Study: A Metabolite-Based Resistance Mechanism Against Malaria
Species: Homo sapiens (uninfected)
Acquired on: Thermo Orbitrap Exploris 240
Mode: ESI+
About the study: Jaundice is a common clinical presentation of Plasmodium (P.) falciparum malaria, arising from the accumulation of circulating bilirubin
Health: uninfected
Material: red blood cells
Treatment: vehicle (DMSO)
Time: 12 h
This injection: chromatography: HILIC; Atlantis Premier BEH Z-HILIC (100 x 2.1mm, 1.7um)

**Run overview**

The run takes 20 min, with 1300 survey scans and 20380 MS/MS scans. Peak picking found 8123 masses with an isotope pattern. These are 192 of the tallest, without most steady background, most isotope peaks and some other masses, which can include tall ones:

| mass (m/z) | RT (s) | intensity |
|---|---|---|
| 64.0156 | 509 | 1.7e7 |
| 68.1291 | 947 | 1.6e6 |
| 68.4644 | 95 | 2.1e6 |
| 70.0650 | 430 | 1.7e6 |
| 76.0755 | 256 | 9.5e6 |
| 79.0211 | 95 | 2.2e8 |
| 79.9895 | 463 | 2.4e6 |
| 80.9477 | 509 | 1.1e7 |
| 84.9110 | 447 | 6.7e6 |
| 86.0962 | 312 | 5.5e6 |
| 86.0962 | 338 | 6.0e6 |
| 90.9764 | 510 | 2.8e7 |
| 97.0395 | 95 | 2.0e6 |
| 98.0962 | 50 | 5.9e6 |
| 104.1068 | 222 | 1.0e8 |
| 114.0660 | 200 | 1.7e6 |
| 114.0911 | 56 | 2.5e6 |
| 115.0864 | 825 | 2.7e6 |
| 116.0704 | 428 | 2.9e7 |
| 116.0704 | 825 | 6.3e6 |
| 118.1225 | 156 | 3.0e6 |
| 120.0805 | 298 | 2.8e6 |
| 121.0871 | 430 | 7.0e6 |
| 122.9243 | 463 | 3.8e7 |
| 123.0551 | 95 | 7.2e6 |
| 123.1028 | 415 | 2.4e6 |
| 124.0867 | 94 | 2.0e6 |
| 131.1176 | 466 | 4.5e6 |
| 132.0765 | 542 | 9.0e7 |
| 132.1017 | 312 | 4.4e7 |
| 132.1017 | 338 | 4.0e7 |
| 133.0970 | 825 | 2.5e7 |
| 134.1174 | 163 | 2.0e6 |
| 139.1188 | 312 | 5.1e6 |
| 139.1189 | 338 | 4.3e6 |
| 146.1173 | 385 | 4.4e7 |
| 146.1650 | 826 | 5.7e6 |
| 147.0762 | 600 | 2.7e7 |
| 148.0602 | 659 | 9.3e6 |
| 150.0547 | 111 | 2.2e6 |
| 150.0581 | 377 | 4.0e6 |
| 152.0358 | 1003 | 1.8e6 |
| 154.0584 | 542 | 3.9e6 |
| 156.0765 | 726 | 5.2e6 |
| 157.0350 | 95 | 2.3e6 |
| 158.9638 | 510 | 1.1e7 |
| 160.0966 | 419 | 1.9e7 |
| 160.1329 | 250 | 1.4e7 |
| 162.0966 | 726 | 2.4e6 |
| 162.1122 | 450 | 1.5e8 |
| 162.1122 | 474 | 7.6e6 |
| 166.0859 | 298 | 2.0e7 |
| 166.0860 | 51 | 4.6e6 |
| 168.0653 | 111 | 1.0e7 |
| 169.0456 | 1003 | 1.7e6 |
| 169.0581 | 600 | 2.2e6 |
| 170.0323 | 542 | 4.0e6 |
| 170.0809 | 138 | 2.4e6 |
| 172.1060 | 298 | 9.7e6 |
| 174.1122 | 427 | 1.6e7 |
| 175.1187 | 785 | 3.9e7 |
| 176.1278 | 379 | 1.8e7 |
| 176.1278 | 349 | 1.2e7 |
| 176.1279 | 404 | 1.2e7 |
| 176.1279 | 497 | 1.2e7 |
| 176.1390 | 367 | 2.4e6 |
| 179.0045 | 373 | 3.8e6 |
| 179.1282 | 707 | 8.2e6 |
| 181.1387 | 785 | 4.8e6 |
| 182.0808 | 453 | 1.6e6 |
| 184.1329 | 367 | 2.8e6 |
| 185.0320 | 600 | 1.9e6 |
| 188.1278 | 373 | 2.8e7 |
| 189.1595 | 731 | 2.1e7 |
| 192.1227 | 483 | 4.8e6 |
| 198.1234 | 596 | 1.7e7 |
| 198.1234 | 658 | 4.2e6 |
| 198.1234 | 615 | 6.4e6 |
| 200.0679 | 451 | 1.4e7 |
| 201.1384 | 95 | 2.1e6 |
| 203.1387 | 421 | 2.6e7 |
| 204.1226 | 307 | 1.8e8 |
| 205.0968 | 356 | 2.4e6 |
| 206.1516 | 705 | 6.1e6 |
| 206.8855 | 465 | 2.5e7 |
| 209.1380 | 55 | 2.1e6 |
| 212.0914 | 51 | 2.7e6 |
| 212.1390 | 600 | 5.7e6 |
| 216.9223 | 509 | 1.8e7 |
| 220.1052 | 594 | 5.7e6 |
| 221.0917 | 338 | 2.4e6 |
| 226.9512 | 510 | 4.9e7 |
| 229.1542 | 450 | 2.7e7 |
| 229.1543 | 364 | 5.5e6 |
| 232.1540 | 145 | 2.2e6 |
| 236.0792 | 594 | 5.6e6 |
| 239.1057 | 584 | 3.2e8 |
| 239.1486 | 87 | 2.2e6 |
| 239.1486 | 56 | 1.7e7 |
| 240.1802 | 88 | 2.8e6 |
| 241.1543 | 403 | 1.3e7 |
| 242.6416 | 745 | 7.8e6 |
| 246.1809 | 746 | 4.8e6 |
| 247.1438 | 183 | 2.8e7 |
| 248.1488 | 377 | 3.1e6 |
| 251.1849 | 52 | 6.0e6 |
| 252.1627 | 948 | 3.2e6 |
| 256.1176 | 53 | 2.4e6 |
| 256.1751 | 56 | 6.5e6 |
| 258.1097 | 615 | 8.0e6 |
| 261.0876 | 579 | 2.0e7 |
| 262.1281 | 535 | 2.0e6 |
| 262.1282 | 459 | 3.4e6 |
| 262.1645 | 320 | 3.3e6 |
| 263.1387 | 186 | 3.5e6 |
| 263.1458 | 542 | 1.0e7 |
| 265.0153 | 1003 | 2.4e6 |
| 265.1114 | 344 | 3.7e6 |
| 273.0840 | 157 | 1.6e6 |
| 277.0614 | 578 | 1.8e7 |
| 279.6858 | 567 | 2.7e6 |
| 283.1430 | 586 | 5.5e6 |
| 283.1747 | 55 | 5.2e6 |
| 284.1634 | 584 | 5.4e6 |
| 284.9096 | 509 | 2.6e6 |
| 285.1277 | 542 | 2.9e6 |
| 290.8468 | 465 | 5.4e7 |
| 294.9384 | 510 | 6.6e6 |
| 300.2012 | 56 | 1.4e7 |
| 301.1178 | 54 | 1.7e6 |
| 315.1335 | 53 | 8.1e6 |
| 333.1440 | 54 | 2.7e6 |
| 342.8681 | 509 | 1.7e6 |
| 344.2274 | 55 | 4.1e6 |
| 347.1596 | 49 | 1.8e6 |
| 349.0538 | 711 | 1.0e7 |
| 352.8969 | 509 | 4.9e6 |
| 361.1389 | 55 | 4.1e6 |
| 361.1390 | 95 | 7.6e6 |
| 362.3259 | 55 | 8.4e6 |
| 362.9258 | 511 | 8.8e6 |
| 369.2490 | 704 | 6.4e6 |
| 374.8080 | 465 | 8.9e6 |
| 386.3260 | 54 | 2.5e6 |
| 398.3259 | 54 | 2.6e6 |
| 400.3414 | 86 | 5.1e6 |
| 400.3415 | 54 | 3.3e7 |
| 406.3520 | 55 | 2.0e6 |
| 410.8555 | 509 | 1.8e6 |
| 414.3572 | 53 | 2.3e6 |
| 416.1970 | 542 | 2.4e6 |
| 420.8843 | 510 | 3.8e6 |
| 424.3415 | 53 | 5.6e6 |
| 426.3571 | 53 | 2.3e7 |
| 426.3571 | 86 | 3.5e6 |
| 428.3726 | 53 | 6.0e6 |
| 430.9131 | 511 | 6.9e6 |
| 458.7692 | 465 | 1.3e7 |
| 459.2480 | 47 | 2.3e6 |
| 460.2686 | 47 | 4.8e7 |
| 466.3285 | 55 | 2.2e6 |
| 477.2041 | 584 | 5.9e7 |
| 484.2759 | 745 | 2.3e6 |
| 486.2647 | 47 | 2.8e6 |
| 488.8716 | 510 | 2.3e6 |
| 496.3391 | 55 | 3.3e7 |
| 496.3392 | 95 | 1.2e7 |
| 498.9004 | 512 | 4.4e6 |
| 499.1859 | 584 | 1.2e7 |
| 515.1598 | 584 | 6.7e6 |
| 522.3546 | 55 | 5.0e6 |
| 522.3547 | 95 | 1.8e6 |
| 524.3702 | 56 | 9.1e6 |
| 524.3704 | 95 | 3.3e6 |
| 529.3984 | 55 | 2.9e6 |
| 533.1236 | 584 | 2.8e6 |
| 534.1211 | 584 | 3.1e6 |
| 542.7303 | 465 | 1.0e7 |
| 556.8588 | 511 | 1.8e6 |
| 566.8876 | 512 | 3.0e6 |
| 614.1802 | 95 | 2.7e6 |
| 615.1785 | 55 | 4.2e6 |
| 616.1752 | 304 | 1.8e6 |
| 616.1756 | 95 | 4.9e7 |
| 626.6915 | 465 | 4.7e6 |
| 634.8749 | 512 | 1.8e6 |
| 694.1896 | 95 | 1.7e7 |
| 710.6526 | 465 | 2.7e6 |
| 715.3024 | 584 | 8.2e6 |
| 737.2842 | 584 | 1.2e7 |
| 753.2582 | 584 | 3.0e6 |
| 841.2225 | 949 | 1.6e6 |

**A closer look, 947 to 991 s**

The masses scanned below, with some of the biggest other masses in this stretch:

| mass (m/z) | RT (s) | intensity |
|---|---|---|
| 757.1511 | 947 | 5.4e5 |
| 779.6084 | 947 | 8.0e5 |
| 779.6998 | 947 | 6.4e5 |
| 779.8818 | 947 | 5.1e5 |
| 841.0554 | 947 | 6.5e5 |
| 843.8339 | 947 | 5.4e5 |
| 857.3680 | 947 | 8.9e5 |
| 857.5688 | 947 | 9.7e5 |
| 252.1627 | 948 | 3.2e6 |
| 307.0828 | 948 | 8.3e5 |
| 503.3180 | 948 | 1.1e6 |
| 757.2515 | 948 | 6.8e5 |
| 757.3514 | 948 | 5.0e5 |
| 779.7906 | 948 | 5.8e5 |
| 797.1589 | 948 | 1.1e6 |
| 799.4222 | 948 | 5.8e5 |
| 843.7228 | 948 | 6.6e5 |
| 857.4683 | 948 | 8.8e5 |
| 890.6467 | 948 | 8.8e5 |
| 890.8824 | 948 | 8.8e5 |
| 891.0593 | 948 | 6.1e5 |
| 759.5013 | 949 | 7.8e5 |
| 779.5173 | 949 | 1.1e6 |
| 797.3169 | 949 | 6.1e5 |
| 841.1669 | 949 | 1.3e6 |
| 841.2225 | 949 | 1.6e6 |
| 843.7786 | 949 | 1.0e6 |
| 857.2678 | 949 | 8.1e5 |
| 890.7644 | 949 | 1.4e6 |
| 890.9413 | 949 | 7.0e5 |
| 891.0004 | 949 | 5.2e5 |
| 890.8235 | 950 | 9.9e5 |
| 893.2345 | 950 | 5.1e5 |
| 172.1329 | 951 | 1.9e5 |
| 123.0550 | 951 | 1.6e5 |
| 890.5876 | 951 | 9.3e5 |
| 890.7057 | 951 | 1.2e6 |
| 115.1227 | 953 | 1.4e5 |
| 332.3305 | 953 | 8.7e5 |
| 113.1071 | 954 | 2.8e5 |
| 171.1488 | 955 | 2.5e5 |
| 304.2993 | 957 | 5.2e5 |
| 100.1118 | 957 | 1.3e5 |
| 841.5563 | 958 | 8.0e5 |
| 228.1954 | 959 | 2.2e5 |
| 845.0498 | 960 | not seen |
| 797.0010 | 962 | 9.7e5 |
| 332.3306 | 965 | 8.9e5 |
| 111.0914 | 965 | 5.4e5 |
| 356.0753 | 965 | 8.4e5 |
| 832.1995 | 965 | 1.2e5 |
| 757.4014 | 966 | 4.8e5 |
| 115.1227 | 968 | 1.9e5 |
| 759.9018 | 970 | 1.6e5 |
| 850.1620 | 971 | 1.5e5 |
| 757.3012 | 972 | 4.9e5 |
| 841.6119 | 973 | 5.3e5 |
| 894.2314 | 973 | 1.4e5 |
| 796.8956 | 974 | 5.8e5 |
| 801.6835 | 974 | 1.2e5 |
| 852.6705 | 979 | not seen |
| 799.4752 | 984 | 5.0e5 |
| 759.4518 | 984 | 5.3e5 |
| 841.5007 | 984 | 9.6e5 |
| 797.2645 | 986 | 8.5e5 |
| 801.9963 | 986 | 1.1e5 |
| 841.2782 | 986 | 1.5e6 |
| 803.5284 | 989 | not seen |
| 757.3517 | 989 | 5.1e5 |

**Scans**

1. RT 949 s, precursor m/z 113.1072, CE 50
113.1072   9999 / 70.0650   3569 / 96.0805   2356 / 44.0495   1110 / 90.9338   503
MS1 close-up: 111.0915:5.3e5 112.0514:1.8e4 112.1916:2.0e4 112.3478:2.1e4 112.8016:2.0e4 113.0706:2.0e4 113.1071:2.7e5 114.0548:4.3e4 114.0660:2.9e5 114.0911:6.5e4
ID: Ion formula C6H13N2+; adduct and structure open. Confidence 1.00.
Ranked candidates for C6H12N2 [M+H]+: 0.06 2,4,5-trimethyl-2,3-dihydro-1H-imidazole, CC1=C(C)NC(C)N1; 0.06 5,6-dimethyl-1,2,3,6-tetrahydropyrazine, CC1=NCCNC1C; 0.06 1,2,3,6,7,8-hexahydro-1,4-diazocine, C1=NCCNCCC1; 0.03 1-[(2R)-pyrrolidin-2-yl]ethanimine, CC(=N)C1CCCN1; 0.79 something else
Fragment ions: 113.1072 C6H13N2+ (precursor); 96.0805 C6H10N+ (loss of NH3); 70.0650 C4H8N+ (loss of C2H5N); 44.0495 C2H6N+ (loss of C4H7N)

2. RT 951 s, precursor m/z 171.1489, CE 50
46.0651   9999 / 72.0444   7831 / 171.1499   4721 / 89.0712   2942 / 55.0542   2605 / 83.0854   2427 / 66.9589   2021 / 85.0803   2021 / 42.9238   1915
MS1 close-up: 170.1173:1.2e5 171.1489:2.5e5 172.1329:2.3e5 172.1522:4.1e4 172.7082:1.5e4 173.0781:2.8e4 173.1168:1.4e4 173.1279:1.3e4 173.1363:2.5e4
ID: [M+H]+ of C9H18N2O: 3-Cyclohexyl-1,1-dimethylurea, CN(C)C(=O)NC1CCCCC1. Confidence 0.91. Likely class: Organic carbonic acids and derivatives.
Ranked candidates for C9H18N2O [M+H]+: 0.91 3-Cyclohexyl-1,1-dimethylurea, CN(C)C(=O)NC1CCCCC1; 0.09 something else
Fragment ions: 171.1499 C9H19N2O+ (precursor); 89.0712 C3H9N2O+ (loss of C6H10); 83.0854 C6H11+ from *C1CCCCC1; 72.0444 C3H6NO+ (loss of C6H13N); 55.0542 C4H7+ (loss of C5H12N2O); 46.0651 C2H8N+ (loss of C7H11NO)

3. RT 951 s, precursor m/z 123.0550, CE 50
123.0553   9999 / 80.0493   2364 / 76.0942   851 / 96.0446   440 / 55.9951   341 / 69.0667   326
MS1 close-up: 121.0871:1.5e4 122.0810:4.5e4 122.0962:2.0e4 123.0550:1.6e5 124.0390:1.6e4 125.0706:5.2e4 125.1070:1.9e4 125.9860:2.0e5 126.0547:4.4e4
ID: Likely formula C6H6N2O ([M+H]+, ion C6H7N2O+). Confidence 0.96.
Fragment ions: 123.0553 C6H7N2O+ (precursor); 96.0446 C5H6NO+ (loss of HCN); 80.0493 C5H6N+ (loss of HNCO)

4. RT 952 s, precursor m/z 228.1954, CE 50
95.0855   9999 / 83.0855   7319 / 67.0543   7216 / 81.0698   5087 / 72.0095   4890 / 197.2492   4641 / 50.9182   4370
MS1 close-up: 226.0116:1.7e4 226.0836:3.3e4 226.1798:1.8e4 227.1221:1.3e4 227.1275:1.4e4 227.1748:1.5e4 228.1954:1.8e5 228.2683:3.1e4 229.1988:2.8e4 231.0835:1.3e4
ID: Ion formula C13H26NO2+; adduct and structure open. Confidence 1.00.
Fragment ions: 95.0855 C7H11+ (loss of C6H15NO2); 83.0855 C6H11+ (loss of C7H15NO2); 81.0698 C6H9+ (loss of C7H17NO2); 67.0543 C5H7+ (loss of C8H19NO2)

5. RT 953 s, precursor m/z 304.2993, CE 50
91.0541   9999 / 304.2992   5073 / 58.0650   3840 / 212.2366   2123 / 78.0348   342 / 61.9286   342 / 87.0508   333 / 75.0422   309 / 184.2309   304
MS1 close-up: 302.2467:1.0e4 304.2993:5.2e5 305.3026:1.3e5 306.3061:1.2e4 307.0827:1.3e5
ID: Benzododecinium, CCCCCCCCCCCC[N+](C)(C)Cc1ccccc1 or a close isomer (C21H38N, [M]+). Confidence 0.97. Likely class: Benzene and substituted derivatives.
Fragment ions: 304.2992 C21H38N+ (precursor); 212.2366 C14H30N+ (loss of C7H8); 91.0541 C7H7+; 58.0650 C3H8N+

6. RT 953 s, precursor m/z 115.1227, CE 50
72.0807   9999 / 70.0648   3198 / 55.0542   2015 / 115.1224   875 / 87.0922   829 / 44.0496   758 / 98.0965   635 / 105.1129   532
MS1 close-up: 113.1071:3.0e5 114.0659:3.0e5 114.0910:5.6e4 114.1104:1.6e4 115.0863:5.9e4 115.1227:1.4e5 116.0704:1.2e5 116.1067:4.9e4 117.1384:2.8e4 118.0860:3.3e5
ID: Likely formula C6H14N2 ([M+H]+, ion C6H15N2+). Confidence 0.74.
Ranked candidates for C6H14N2 [M+H]+: 0.05 2,4,5-trimethylimidazolidine, CC1NC(C)C(C)N1; 0.04 2-methyl-1,3-diazepane, CC1NCCCCN1; 0.04 N'-ethenylbutane-1,4-diamine, C=CNCCCCN; 0.03 2-(aziridin-1-yl)-2-methylpropan-1-amine, CC(C)(CN)N1CC1; 0.84 something else
Fragment ions: 115.1224 C6H15N2+ (precursor); 98.0965 C6H12N+ (loss of NH3); 87.0922 C4H11N2+ (loss of C2H4); 72.0807 C4H10N+ (loss of C2H5N); 70.0648 C4H8N+ (loss of C2H7N); 55.0542 C4H7+ (loss of C2H8N2); 44.0496 C2H6N+ (loss of C4H9N)

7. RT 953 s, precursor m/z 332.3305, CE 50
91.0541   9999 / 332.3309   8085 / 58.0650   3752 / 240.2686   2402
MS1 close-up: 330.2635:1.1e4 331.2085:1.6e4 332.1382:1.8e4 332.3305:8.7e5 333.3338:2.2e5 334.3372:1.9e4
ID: Benzyl-dimethyl-tetradecylammonium, CCCCCCCCCCCCCC[N+](C)(C)Cc1ccccc1 or a close isomer (C23H42N, [M]+). Confidence 0.97. Likely class: Benzene and substituted derivatives.
Fragment ions: 332.3309 C23H42N+ (precursor); 240.2686 C16H34N+ (loss of C7H8); 91.0541 C7H7+; 58.0650 C3H8N+

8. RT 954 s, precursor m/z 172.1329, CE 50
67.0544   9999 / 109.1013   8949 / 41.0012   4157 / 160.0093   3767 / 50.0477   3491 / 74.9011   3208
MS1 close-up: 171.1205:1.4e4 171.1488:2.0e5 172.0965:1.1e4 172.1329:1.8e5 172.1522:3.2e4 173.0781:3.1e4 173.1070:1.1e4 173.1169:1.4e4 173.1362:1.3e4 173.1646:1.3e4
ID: Ion formula C9H18NO2+; adduct and structure open. Confidence 0.95.
Fragment ions: 109.1013 C8H13+ (loss of CH5NO2); 67.0544 C5H7+ (loss of C4H11NO2); 41.0012 C2HO+ (loss of C7H17NO)

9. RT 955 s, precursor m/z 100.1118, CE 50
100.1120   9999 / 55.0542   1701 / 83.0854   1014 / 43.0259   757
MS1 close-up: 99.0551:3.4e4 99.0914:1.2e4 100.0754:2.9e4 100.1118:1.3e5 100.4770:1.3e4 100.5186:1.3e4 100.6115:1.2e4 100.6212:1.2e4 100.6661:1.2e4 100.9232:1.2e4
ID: Ion formula C6H14N+; adduct and structure open. Confidence 1.00.
Fragment ions: 100.1120 C6H14N+ (precursor); 83.0854 C6H11+ (loss of NH3); 55.0542 C4H7+ (loss of C2H7N)

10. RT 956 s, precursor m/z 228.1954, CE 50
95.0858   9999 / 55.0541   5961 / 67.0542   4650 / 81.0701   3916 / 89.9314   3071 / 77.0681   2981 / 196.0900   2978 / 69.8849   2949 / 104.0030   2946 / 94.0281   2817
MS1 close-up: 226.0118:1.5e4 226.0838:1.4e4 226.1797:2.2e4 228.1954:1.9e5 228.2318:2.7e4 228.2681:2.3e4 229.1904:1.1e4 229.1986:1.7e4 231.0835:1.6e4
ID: Ion formula C13H26NO2+; adduct and structure open. Confidence 1.00.
Fragment ions: 95.0858 C7H11+ (loss of C6H15NO2); 81.0701 C6H9+ (loss of C7H17NO2); 67.0542 C5H7+ (loss of C8H19NO2); 55.0541 C4H7+ (loss of C9H19NO2)

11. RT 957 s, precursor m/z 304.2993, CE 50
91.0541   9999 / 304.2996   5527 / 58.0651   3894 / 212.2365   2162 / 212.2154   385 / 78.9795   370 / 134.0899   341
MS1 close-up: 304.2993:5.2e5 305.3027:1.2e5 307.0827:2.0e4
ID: Benzododecinium, CCCCCCCCCCCC[N+](C)(C)Cc1ccccc1 or a close isomer (C21H38N, [M]+). Confidence 0.97. Likely class: Benzene and substituted derivatives.
Fragment ions: 304.2996 C21H38N+ (precursor); 212.2365 C14H30N+ (loss of C7H8); 91.0541 C7H7+; 58.0651 C3H8N+

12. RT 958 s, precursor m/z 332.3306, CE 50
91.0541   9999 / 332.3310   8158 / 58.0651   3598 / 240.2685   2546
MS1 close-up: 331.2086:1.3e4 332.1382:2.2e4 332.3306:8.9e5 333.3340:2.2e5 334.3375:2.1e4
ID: Ion formula C23H42N+; adduct and structure open. Confidence 1.00. Likely class: Benzene and substituted derivatives.
Fragment ions: 332.3310 C23H42N+ (precursor); 240.2685 C16H34N+ (loss of C7H8); 91.0541 C7H7+; 58.0651 C3H8N+

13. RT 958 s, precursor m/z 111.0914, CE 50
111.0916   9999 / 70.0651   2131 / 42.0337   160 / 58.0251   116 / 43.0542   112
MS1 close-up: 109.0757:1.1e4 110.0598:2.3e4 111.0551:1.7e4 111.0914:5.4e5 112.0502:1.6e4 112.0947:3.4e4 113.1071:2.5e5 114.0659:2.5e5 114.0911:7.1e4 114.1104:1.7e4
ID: Ion formula C6H11N2+; adduct and structure open. Confidence 0.99.
Fragment ions: 111.0916 C6H11N2+ (precursor); 70.0651 C4H8N+ (loss of C2H3N); 43.0542 C3H7+ (loss of C3H4N2); 42.0337 C2H4N+ (loss of C4H7N)

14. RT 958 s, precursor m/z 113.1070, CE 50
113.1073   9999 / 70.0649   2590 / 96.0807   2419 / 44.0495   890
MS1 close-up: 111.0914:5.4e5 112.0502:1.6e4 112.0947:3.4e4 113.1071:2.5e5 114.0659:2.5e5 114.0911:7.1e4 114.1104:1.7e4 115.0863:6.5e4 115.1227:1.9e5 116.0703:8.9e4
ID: Ion formula C6H13N2+; adduct and structure open. Confidence 1.00.
Ranked candidates for C6H12N2 [M+H]+: 0.06 2,4,5-trimethyl-2,3-dihydro-1H-imidazole, CC1=C(C)NC(C)N1; 0.06 5,6-dimethyl-1,2,3,6-tetrahydropyrazine, CC1=NCCNC1C; 0.06 1,2,3,6,7,8-hexahydro-1,4-diazocine, C1=NCCNCCC1; 0.03 1-[(2R)-pyrrolidin-2-yl]ethanimine, CC(=N)C1CCCN1; 0.79 something else
Fragment ions: 113.1073 C6H13N2+ (precursor); 96.0807 C6H10N+ (loss of NH3); 70.0649 C4H8N+ (loss of C2H5N); 44.0495 C2H6N+ (loss of C4H7N)

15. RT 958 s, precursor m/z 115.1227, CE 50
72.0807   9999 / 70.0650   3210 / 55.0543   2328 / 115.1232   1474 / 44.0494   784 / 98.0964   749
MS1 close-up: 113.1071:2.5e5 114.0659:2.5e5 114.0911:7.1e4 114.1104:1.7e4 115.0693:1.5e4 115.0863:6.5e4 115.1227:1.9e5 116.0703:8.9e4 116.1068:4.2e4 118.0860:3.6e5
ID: Likely formula C6H14N2 ([M+H]+, ion C6H15N2+). Confidence 0.74.
Ranked candidates for C6H14N2 [M+H]+: 0.05 2,4,5-trimethylimidazolidine, CC1NC(C)C(C)N1; 0.04 2-methyl-1,3-diazepane, CC1NCCCCN1; 0.04 N'-ethenylbutane-1,4-diamine, C=CNCCCCN; 0.03 2-(aziridin-1-yl)-2-methylpropan-1-amine, CC(C)(CN)N1CC1; 0.84 something else
Fragment ions: 115.1232 C6H15N2+ (precursor); 98.0964 C6H12N+ (loss of NH3); 72.0807 C4H10N+ (loss of C2H5N); 70.0650 C4H8N+ (loss of C2H7N); 55.0543 C4H7+ (loss of C2H8N2); 44.0494 C2H6N+ (loss of C4H9N)

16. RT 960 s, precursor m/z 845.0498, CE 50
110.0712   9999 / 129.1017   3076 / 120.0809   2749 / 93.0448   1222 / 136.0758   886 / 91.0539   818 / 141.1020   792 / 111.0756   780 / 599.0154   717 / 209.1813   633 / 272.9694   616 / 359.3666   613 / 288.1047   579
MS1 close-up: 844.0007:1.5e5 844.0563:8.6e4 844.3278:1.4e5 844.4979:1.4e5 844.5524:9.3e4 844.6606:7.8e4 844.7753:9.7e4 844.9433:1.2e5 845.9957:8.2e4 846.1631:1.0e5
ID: No confident formula. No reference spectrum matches.

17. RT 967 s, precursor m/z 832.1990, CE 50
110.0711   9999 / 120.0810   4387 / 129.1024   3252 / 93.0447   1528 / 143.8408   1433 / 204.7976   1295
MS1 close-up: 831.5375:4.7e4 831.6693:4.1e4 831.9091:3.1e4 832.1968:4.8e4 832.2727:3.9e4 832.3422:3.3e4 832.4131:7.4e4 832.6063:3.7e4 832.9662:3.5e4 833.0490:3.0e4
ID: No confident formula. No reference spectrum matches. The spectrum may be mixed.

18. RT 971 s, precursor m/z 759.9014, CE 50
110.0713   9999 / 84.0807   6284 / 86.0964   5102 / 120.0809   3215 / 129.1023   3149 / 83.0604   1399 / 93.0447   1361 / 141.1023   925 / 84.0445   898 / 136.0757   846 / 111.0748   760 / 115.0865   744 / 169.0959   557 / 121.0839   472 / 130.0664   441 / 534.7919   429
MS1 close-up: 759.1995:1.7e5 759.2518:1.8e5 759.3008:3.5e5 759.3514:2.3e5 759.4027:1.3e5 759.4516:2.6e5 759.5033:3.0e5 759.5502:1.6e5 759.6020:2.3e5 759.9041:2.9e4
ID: No confident formula. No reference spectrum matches. The spectrum may be mixed.

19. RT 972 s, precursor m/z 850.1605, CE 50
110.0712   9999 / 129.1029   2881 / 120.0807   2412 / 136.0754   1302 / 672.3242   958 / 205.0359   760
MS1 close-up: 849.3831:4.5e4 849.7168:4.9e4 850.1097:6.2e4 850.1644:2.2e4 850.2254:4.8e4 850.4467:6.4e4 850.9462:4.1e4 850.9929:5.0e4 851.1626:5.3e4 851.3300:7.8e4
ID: No confident formula. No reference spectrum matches. The spectrum may be mixed.

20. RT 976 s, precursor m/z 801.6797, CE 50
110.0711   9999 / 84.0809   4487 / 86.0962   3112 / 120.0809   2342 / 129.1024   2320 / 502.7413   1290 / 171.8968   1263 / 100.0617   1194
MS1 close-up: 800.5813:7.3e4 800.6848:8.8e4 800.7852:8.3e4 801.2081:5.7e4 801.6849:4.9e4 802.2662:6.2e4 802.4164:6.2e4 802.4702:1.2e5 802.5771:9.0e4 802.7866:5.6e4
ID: No confident formula. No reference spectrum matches. The spectrum may be mixed.

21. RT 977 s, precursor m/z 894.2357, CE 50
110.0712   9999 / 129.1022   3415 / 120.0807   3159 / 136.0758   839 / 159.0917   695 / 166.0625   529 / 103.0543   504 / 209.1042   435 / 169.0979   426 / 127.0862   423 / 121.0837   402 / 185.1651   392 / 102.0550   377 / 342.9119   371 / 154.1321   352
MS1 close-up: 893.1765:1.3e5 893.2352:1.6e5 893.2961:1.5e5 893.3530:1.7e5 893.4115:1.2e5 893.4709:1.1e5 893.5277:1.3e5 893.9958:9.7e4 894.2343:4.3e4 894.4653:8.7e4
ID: No confident formula. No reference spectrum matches. The spectrum may be mixed.

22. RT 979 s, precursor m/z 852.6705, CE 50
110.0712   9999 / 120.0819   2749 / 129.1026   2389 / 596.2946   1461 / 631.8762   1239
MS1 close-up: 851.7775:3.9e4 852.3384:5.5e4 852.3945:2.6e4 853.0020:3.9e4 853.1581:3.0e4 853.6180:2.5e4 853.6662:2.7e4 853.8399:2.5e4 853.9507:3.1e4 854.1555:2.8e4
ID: No confident formula. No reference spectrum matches.

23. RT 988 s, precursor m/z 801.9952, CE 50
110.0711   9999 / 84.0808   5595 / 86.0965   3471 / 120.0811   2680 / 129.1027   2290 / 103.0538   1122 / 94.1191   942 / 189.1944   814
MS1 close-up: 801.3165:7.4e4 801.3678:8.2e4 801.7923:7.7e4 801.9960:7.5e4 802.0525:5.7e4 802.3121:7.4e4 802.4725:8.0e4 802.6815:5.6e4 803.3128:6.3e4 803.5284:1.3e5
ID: No confident formula. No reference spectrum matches. The spectrum may be mixed.

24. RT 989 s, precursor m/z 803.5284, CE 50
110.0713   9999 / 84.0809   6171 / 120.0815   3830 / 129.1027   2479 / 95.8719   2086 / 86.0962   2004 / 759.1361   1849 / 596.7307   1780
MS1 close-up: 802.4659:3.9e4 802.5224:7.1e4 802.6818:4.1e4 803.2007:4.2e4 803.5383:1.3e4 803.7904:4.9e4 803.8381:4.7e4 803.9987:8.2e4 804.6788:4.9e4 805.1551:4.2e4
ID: No confident formula. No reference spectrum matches.

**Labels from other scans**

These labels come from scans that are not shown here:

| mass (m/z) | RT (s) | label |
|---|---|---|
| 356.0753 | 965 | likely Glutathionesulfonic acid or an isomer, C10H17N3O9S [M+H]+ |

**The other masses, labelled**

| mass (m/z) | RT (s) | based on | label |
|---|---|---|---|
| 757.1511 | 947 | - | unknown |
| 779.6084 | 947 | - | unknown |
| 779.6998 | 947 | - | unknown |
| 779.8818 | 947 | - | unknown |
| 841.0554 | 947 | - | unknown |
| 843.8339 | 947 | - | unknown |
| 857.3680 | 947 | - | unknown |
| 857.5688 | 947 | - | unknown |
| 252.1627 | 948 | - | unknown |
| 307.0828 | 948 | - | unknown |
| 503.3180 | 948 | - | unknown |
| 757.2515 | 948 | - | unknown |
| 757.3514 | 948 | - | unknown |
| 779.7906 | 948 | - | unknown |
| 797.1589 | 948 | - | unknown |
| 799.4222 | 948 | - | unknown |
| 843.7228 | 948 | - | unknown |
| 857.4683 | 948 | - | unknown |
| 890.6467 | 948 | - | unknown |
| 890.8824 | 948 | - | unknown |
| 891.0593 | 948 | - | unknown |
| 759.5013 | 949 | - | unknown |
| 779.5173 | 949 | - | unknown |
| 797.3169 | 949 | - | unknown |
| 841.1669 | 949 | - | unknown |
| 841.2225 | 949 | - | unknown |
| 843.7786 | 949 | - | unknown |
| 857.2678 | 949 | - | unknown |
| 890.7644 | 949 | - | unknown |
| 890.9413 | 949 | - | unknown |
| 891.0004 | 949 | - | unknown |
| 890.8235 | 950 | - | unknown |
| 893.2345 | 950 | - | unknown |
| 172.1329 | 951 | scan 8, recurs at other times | C9H18NO2+ (perhaps background, or a peak's tail) |
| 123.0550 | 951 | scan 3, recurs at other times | probably C6H6N2O [M+H]+ (perhaps background, or a peak's tail) |
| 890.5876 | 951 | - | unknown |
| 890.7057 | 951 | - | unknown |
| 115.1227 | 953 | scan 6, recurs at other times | probably C6H14N2 [M+H]+ (perhaps background, or a peak's tail) |
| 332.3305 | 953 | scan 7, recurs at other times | Benzyl-dimethyl-tetradecylammonium or an isomer, C23H42N [M]+, usually a lab contaminant (perhaps background, or a peak's tail) |
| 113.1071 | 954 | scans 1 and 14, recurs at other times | C6H13N2+ (perhaps background, or a peak's tail) |
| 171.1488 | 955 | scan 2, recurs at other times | 3-Cyclohexyl-1,1-dimethylurea, C9H18N2O [M+H]+ (perhaps background, or a peak's tail) |
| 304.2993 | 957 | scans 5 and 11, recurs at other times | Benzododecinium or an isomer, C21H38N [M]+, usually a lab contaminant (perhaps background, or a peak's tail) |
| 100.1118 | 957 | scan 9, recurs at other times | C6H14N+ (perhaps background, or a peak's tail) |
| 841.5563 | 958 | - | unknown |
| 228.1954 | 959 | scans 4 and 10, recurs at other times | C13H26NO2+ (perhaps background, or a peak's tail) |
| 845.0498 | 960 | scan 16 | unknown |
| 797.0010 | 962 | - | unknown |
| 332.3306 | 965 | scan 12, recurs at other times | C23H42N+ (perhaps background, or a peak's tail) |
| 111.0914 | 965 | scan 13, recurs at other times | C6H11N2+ (perhaps background, or a peak's tail) |
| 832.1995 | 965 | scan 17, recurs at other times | unknown (perhaps background, or a peak's tail) |
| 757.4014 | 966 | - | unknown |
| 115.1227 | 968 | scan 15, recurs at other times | probably C6H14N2 [M+H]+ (perhaps background, or a peak's tail) |
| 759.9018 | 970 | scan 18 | unknown |
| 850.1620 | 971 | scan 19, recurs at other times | unknown (perhaps background, or a peak's tail) |
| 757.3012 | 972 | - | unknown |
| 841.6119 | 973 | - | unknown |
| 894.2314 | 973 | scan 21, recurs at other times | unknown (perhaps background, or a peak's tail) |
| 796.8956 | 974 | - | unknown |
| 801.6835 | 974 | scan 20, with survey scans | probably an isotope peak of 799.6860 |
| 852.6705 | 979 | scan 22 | unknown |
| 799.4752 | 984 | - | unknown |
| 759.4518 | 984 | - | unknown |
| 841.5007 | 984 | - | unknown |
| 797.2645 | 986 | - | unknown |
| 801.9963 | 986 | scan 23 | unknown |
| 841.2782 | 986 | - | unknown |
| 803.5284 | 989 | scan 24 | unknown |
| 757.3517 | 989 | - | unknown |